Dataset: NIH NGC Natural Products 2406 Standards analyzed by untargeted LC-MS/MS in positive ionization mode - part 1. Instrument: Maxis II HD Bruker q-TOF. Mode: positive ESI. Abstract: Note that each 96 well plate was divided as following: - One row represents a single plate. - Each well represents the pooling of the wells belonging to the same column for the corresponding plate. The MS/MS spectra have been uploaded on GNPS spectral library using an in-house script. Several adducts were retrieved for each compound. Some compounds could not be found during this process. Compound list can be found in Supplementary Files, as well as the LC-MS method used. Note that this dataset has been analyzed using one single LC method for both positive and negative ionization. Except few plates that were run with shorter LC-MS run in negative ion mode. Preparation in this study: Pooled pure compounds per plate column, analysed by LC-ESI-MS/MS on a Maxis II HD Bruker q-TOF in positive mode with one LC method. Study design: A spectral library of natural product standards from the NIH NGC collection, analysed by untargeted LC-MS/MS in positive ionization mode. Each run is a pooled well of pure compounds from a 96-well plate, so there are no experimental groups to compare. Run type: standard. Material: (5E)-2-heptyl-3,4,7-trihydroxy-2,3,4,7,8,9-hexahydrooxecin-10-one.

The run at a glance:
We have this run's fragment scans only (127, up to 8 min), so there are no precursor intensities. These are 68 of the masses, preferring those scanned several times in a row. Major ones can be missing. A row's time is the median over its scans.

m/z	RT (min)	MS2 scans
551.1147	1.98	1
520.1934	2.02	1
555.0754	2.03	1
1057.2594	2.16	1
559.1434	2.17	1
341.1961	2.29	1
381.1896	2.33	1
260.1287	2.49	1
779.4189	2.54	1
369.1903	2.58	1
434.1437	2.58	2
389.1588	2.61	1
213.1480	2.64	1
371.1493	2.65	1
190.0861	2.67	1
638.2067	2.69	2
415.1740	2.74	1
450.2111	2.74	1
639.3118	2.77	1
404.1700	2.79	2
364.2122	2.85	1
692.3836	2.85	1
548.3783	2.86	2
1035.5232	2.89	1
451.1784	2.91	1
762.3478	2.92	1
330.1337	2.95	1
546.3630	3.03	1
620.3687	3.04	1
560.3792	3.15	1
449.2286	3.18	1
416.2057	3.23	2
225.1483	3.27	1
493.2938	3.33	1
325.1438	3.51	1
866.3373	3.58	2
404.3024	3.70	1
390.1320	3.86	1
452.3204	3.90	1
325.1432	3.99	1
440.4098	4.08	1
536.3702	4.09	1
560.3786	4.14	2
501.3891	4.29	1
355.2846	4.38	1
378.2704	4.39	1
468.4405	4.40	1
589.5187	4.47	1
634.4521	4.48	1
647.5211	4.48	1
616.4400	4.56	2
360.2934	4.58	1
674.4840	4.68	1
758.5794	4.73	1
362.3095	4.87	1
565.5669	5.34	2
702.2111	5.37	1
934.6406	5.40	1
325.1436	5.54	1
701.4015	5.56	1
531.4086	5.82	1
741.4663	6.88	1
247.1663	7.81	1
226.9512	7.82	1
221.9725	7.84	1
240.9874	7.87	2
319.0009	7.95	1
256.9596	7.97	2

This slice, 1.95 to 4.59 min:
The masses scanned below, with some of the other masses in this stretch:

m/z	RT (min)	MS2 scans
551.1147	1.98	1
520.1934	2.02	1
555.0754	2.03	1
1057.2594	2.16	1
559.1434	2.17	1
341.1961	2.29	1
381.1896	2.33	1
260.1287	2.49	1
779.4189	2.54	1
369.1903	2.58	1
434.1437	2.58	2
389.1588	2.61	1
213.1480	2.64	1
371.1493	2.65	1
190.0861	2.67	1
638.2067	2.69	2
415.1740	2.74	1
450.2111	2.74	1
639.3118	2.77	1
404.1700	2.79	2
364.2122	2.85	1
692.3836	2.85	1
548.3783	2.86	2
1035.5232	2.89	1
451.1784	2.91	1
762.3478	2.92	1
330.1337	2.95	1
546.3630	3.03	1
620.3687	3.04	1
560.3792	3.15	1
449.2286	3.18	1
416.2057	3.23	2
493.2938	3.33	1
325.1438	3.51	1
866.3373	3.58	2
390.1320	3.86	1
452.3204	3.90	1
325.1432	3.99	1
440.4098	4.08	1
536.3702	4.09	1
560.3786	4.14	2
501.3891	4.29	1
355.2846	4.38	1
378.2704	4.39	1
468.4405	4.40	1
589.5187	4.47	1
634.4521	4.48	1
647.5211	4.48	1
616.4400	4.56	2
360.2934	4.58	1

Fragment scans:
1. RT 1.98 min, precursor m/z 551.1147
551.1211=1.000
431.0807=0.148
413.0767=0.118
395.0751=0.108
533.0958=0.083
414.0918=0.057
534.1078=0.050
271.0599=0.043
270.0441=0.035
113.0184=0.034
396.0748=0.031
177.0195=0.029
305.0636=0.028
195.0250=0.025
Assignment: [M+Na]+ of C26H24O12; best candidate, uncertain: O=C(OC1C(c2c(O)cc(O)c(C(=O)c3ccc(O)cc3)c2O)OC(CO)C(O)C1O)c1ccc(O)cc1.
Peak formulas, by exact mass: 177.0195: C9H5O4+; 431.0807: C24H15O8+; 551.1211: C26H24NaO12+ precursor
Candidates for C26H24O12 [M+Na]+, with the chance of each: O=C(OC1C(c2c(O)cc(O)c(C(=O)c3ccc(O)cc3)c2O)OC(CO)C(O)C1O)c1ccc(O)cc1: 54%; O=C(OCC1OC(Oc2cc(O)cc(O)c2C(=O)c2ccc(O)cc2)C(O)C(O)C1O)c1ccc(O)cc1: 4%; O=C(OCC1OC(c2c(O)cc(O)c(C(=O)c3ccc(O)cc3)c2O)C(O)C(O)C1O)c1ccc(O)cc1: 4%; other: 38%

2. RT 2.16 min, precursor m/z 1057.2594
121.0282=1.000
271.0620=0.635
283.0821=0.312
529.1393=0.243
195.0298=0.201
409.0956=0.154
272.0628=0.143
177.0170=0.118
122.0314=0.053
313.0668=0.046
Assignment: [2M+H]+ of C26H24O12; probably O=C(OC1C(c2c(O)cc(O)c(C(=O)c3ccc(O)cc3)c2O)OC(CO)C(O)C1O)c1ccc(O)cc1 or a near isomer. This ion alone may not settle the call.
Peak formulas, by exact mass: 121.0282: C7H5O2+; 177.0170: C9H5O4+; 195.0298: C9H7O5+; 271.0620: C15H11O5+; 283.0821: C13H15O7+

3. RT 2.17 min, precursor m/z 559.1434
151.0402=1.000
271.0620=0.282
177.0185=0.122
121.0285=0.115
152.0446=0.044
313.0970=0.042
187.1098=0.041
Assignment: Best ion formula, uncertain: C27H27O13+.
Peak formulas, by exact mass: 121.0285: C7H5O2+; 151.0402: C8H7O3+; 177.0185: C9H5O4+; 187.1098: C13H15O+; 271.0620: C15H11O5+

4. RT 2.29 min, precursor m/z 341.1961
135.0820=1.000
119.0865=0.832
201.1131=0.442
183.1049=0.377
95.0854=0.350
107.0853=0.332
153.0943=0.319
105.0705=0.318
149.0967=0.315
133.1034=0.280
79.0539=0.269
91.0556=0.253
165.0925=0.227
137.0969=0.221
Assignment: Best ion formula, uncertain: C18H29O6+.
Peak formulas, by exact mass: 79.0539: C6H7+; 91.0556: C7H7+; 95.0854: C7H11+; 105.0705: C8H9+; 107.0853: C8H11+; 119.0865: C9H11+; 135.0820: C9H11O+; 137.0969: C9H13O+; 149.0967: C10H13O+ (loss of C8H16O5); 165.0925: C10H13O2+ (loss of C8H16O4); 201.1131: C10H17O4+ (loss of C8H12O2)

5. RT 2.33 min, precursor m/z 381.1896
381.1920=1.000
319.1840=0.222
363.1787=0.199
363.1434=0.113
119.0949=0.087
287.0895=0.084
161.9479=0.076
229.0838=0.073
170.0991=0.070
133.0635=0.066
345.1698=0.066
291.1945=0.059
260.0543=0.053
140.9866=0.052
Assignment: Best ion formula, uncertain: C20H29O7+. A better scan would help confirm this.

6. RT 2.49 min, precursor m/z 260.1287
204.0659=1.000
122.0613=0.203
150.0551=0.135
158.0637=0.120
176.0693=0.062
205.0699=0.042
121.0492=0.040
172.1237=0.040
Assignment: Ion C15H18NO3+, likely [M+H]+ of C15H17NO3; structure open. Likely class: Quinolines and derivatives.
Peak formulas, by exact mass: 122.0613: C7H8NO+ (loss of C8H10O2); 150.0551: C8H8NO2+ (loss of C7H10O); 176.0693: C10H10NO2+ (loss of C5H8O); 204.0659: C11H10NO3+ (loss of C4H8)

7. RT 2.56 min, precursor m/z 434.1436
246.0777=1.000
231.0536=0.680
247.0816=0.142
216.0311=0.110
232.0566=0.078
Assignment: Ion C21H24NO9+, likely [M+H]+ of C21H23NO9; structure open. Likely class: Organooxygen compounds.
Peak formulas, by exact mass: 216.0311: C11H6NO4+; 246.0777: C13H12NO4+ (loss of C8H12O5)
Candidates for C21H23NO9 [M+H]+, with the chance of each: COc1c2ccoc2nc2c(OC)c(OC3OC(C)C(OC(C)=O)C(O)C3O)ccc12 (in silico): 5%; COc1c2ccoc2nc2c(OC)c(OC3OC(C)C(O)C(OC(C)=O)C3O)ccc12 (in silico): 5%; other: 90%

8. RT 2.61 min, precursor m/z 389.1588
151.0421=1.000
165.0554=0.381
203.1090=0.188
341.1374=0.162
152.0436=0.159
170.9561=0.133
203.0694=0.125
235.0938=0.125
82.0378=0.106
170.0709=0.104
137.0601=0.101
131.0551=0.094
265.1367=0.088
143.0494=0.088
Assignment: Best ion formula, uncertain: C21H25O7+.

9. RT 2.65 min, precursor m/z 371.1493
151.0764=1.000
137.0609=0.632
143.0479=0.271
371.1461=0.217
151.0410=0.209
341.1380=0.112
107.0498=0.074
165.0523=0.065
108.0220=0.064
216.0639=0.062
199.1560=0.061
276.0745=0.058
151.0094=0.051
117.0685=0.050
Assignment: Ion C21H23O6+, likely [M+H]+ of C21H22O6; structure open. A better scan would help confirm this.
Peak formulas, by exact mass: 107.0498: C7H7O+; 117.0685: C9H9+; 137.0609: C8H9O2+; 143.0479: C10H7O+; 151.0764: C9H11O2+; 341.1380: C20H21O5+ (loss of CH2O); 371.1461: C21H23O6+ precursor

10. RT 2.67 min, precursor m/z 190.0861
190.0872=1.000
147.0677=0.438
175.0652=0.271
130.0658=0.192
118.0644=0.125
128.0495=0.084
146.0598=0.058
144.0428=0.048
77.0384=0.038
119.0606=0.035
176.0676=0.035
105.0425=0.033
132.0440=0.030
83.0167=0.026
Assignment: Ion C11H12NO2+, likely [M+H]+ of C11H11NO2; structure open.
Peak formulas, by exact mass: 77.0384: C6H5+ (loss of C5H7NO2); 118.0644: C8H8N+ (loss of C3H4O2); 128.0495: C9H6N+ (loss of C2H6O2); 130.0658: C9H8N+ (loss of C2H4O2); 132.0440: C8H6NO+ (loss of C3H6O); 144.0428: C9H6NO+ (loss of C2H6O); 146.0598: C9H8NO+ (loss of C2H4O); 190.0872: C11H12NO2+ precursor
Candidates for C11H11NO2 [M+H]+, with the chance of each: (3-indolyl) propionic acid, CC(C(=O)O)c1c[nH]c2ccccc12: 36%; 4-methoxy-1-methylquinolin-2-one, COc1cc(=O)n(C)c2ccccc12: 5%; other: 59%

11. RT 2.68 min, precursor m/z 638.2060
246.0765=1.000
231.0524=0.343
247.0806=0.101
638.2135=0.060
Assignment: Ion formula C29H36NO15+; adduct and structure open. Likely class: Organooxygen compounds.
Peak formulas, by exact mass: 246.0765: C13H12NO4+; 638.2135: C29H36NO15+ precursor

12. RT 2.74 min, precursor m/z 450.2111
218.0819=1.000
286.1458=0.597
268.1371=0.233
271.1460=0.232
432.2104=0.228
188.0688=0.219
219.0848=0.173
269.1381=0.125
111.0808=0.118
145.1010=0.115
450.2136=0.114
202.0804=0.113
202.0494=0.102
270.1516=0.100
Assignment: Best ion formula, uncertain: C23H32NO8+.
Peak formulas, by exact mass: 111.0808: C7H11O+; 145.1010: C11H13+; 188.0688: C11H10NO2+; 202.0494: C11H8NO3+; 218.0819: C12H12NO3+; 268.1371: C10H22NO7+ (loss of C13H10O); 269.1381: C14H21O5+ (loss of C9H11NO3); 270.1516: C17H20NO2+ (loss of C6H12O6); 271.1460: C21H19+; 286.1458: C17H20NO3+ (loss of C6H12O5); 450.2136: C23H32NO8+ precursor

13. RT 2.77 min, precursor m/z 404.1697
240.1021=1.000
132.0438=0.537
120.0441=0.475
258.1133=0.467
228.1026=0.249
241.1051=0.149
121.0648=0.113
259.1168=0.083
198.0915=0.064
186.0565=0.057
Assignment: Ion C21H26NO7+, likely [M+H]+ of C21H25NO7; structure open.
Peak formulas, by exact mass: 120.0441: C7H6NO+; 121.0648: C8H9O+; 132.0438: C8H6NO+; 186.0565: C11H8NO2+; 198.0915: C13H12NO+; 228.1026: C14H14NO2+ (loss of C7H12O5); 240.1021: C15H14NO2+ (loss of C6H12O5); 258.1133: C15H16NO3+ (loss of C6H10O4)

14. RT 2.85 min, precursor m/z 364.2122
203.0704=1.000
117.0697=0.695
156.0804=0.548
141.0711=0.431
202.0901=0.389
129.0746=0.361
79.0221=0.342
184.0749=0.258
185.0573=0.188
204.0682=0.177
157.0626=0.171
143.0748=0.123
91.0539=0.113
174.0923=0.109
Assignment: Best ion formula, uncertain: C20H30NO5+.
Peak formulas, by exact mass: 91.0539: C7H7+; 117.0697: C9H9+; 141.0711: C11H9+; 156.0804: C11H10N+; 174.0923: C11H12NO+ (loss of C9H18O4); 184.0749: C12H10NO+; 203.0704: C12H11O3+ (loss of C8H19NO2)
Candidates, with the chance of each: Fusarilin A, CCCCCCCC(=O)OC1C(N)(C(=O)O)CCC1(O)c1ccccc1 as [M+H]+: 38%; C=CCOC(=O)C1=CC(c2ccccc2)C(CCCO)C(OCC)O1 as [M+NH4]+: 7%; 2-benzyl-5-(3,3-dimethylbutylamino)-4-oxoheptanedioic acid, CC(C)(C)CCNC(CC(=O)O)C(=O)CC(Cc1ccccc1)C(=O)O as [M+H]+: 6%; other: 49%

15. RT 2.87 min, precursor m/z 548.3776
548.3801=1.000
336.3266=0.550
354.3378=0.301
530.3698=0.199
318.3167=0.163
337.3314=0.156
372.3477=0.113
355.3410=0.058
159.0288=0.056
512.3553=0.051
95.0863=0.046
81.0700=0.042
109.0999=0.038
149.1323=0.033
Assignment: Ion C28H54NO9+, likely [M+H]+ of C28H53NO9; structure open. Likely class: Carboxylic acids and derivatives.
Peak formulas, by exact mass: 81.0700: C6H9+; 95.0863: C7H11+; 109.0999: C8H13+; 149.1323: C11H17+; 159.0288: C6H7O5+; 318.3167: C22H40N+; 336.3266: C22H42NO+; 354.3378: C22H44NO2+ (loss of C6H10O7); 372.3477: C22H46NO3+ (loss of C6H8O6); 512.3553: C28H50NO7+ (loss of 2 H2O); 530.3698: C28H52NO8+ (loss of H2O); 548.3801: C28H54NO9+ precursor
Candidates for C28H53NO9 [M+H]+, with the chance of each: CCCCC(C)C(OC(=O)CC(CC(=O)O)C(=O)O)C(O)CC(C)CCCCCCC(O)CC(O)C(C)N (in silico): 11%; CCCCC(C)C(O)C(CC(C)CCCCCCC(O)CC(O)C(C)N)OC(=O)CC(CC(=O)O)C(=O)O (in silico): 7%; other: 82%

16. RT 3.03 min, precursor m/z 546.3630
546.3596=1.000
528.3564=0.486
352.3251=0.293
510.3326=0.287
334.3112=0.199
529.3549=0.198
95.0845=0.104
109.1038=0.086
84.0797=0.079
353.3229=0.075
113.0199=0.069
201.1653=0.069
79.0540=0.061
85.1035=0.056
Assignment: Ion C28H52NO9+, likely [M+H]+ of C28H51NO9; structure open. A better scan would help confirm this.
Peak formulas, by exact mass: 79.0540: C6H7+; 84.0797: C5H10N+; 95.0845: C7H11+; 201.1653: C15H21+; 334.3112: C22H40NO+; 352.3251: C22H42NO2+ (loss of C6H10O7); 353.3229: C26H41+; 528.3564: C28H50NO8+ (loss of H2O); 546.3596: C28H52NO9+ precursor
Candidates, with the chance of each: CCCCC(C)C(=O)C(CC(C)CCCCCCC(O)CC(O)C(C)N)OC(=O)CC(CC(=O)O)C(=O)O as [M+H]+ (in silico): 15%; CCCCC(C)C(O)C(CC(C)CC(O)CCCCC(O)CC(O)C(C)N)OC(=O)CC(CC(=O)O)C(=O)O as [M+H-H2O]+: 5%; CCCCC(C)C(OC(=O)CC(CC(=O)O)C(=O)O)C(O)CC(C)CC(O)CCCCC(O)CC(O)C(C)N as [M+H-H2O]+: 4%; other: 76%

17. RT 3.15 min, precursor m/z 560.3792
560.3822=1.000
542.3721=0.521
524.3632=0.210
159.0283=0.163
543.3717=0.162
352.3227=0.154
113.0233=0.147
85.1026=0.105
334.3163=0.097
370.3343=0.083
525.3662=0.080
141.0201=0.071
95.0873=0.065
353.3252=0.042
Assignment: Best ion formula, uncertain: C29H54NO9+.
Peak formulas, by exact mass: 85.1026: C6H13+; 95.0873: C7H11+; 113.0233: C5H5O3+; 159.0283: C6H7O5+; 352.3227: C22H42NO2+; 370.3343: C22H44NO3+ (loss of C7H10O6); 524.3632: C29H50NO7+ (loss of 2 H2O); 542.3721: C29H52NO8+ (loss of H2O); 560.3822: C29H54NO9+ precursor

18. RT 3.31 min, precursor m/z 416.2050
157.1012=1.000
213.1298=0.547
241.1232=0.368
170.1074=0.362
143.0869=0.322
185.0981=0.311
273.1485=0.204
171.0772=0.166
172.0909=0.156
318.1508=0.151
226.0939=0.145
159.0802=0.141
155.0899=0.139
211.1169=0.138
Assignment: Best ion formula, uncertain: C23H30NO6+. A better scan would help confirm this.
Peak formulas, by exact mass: 143.0869: C11H11+; 157.1012: C12H13+; 159.0802: C11H11O+; 185.0981: C13H13O+; 211.1169: C8H19O6+; 213.1298: C15H17O+; 241.1232: C16H17O2+ (loss of C7H13NO4); 273.1485: C17H21O3+ (loss of C6H9NO3); 318.1508: C21H20NO2+
Candidates for C23H29NO6 [M+H]+, with the chance of each: CC=C(C=C(C)C=C(C)C=CC=C(C)C(=O)C1C(=O)NC2(O)CCOC12)C(=O)OC: 15%; other: 85%

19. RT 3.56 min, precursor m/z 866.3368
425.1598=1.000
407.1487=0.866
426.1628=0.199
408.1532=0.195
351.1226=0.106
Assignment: Best ion formula, uncertain: C48H52NO14+. This ion alone may not settle the call.
Peak formulas, by exact mass: 351.1226: C21H19O5+; 407.1487: C24H23O6+; 425.1598: C24H25O7+

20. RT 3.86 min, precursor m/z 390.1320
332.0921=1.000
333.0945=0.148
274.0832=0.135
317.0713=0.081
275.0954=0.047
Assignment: Ion C23H20NO5+, likely [M+H]+ of C23H19NO5; structure open.
Peak formulas, by exact mass: 332.0921: C20H14NO4+ (loss of C3H6O)
Candidates for C23H19NO5 [M+H]+, with the chance of each: 6-Acetonyldihydrosanguinarine, CC(=O)CC1c2c(ccc3c2OCO3)-c2ccc3cc4c(cc3c2N1C)OCO4: 38%; CC(=O)CC1c2cc3c(cc2-c2ccc4cc5c(cc4c2N1C)OCO5)OCO3: 23%; other: 39%

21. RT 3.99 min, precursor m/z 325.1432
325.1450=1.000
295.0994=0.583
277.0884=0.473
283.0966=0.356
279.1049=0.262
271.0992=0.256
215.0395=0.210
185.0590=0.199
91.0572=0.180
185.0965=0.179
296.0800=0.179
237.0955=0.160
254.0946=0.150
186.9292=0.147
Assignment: Best ion formula, uncertain: C20H21O4+.
Peak formulas, by exact mass: 185.0590: C12H9O2+ (loss of C8H12O2); 185.0965: C13H13O+ (loss of C7H8O3); 271.0992: C16H15O4+ (loss of C4H6); 277.0884: C18H13O3+; 279.1049: C18H15O3+ (loss of C2H6O); 283.0966: C17H15O4+ (loss of C3H6); 295.0994: C18H15O4+ (loss of C2H6); 325.1450: C20H21O4+ precursor

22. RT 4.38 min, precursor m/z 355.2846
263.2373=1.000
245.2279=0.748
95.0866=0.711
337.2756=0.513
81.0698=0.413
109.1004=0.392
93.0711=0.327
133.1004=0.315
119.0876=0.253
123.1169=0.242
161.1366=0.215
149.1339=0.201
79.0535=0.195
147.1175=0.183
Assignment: Ion C21H39O4+, likely [M+H]+ of C21H38O4; structure open. Likely class: Fatty Acyls.
Peak formulas, by exact mass: 79.0535: C6H7+; 81.0698: C6H9+; 93.0711: C7H9+; 95.0866: C7H11+; 109.1004: C8H13+; 123.1169: C9H15+; 133.1004: C10H13+; 147.1175: C11H15+; 149.1339: C11H17+; 245.2279: C18H29+; 263.2373: C18H31O+ (loss of C3H8O3); 337.2756: C21H37O3+ (loss of H2O)

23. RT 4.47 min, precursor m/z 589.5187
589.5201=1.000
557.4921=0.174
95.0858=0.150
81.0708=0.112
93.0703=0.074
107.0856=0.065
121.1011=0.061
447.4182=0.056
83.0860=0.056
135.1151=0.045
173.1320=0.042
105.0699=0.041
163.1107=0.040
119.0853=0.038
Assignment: Best ion formula, uncertain: C38H69O4+.
Peak formulas, by exact mass: 81.0708: C6H9+; 83.0860: C6H11+; 93.0703: C7H9+; 95.0858: C7H11+; 105.0699: C8H9+; 107.0856: C8H11+; 119.0853: C9H11+; 121.1011: C9H13+; 135.1151: C10H15+; 163.1107: C11H15O+; 173.1320: C13H17+; 447.4182: C30H55O2+ (loss of C8H14O2); 557.4921: C37H65O3+ (loss of CH4O); 589.5201: C38H69O4+ precursor

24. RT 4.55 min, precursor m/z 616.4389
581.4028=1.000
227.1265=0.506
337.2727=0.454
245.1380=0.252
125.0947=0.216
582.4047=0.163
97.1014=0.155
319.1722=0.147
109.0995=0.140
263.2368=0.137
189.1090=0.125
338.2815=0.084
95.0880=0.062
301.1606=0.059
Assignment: Best ion formula, uncertain: C33H62NO9+. A better scan would help confirm this.
Peak formulas, by exact mass: 97.1014: C7H13+; 109.0995: C8H13+; 125.0947: C8H13O+; 227.1265: C12H19O4+; 245.1380: C12H21O5+; 263.2368: C18H31O+; 301.1606: C22H21O+; 337.2727: C21H37O3+; 581.4028: C33H57O8+ (loss of H2O + NH3)

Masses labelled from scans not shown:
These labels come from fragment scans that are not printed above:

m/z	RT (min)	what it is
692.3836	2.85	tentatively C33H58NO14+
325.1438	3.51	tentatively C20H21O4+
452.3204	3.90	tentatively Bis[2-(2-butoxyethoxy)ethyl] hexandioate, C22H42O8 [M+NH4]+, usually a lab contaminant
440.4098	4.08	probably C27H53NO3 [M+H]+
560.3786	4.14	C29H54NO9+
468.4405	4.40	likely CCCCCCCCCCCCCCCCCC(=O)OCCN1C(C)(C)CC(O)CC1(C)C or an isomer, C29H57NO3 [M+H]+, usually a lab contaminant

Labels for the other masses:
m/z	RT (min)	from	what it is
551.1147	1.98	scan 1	tentatively O=C(OC1C(c2c(O)cc(O)c(C(=O)c3ccc(O)cc3)c2O)OC(CO)C(O)C1O)c1ccc(O)cc1, C26H24O12 [M+Na]+
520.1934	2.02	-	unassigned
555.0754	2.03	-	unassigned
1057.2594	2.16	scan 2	likely O=C(OC1C(c2c(O)cc(O)c(C(=O)c3ccc(O)cc3)c2O)OC(CO)C(O)C1O)c1ccc(O)cc1 or an isomer, C26H24O12 [2M+H]+
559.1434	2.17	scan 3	tentatively C27H27O13+
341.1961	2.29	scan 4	tentatively C18H29O6+
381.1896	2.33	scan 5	tentatively C20H29O7+
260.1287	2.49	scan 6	probably C15H17NO3 [M+H]+
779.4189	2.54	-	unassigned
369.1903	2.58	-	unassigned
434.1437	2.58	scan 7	probably C21H23NO9 [M+H]+
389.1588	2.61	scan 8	tentatively C21H25O7+
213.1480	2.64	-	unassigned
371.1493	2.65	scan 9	probably C21H22O6 [M+H]+
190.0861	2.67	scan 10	probably C11H11NO2 [M+H]+
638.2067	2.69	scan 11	C29H36NO15+
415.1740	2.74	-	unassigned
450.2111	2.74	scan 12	tentatively C23H32NO8+
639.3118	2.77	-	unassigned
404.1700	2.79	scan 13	probably C21H25NO7 [M+H]+
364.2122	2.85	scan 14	tentatively C20H30NO5+
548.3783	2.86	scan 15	probably C28H53NO9 [M+H]+
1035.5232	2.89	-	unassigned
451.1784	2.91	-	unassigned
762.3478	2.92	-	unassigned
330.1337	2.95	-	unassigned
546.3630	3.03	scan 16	probably C28H51NO9 [M+H]+
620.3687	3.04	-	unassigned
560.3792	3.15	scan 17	tentatively C29H54NO9+
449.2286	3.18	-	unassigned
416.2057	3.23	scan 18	tentatively C23H30NO6+
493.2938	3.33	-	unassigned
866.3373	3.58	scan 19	tentatively C48H52NO14+
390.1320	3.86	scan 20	probably C23H19NO5 [M+H]+
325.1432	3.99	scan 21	tentatively C20H21O4+
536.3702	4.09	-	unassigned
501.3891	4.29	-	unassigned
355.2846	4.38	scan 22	probably C21H38O4 [M+H]+
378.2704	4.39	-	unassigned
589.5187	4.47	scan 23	tentatively C38H69O4+
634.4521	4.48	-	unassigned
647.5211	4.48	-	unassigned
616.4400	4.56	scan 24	tentatively C33H62NO9+
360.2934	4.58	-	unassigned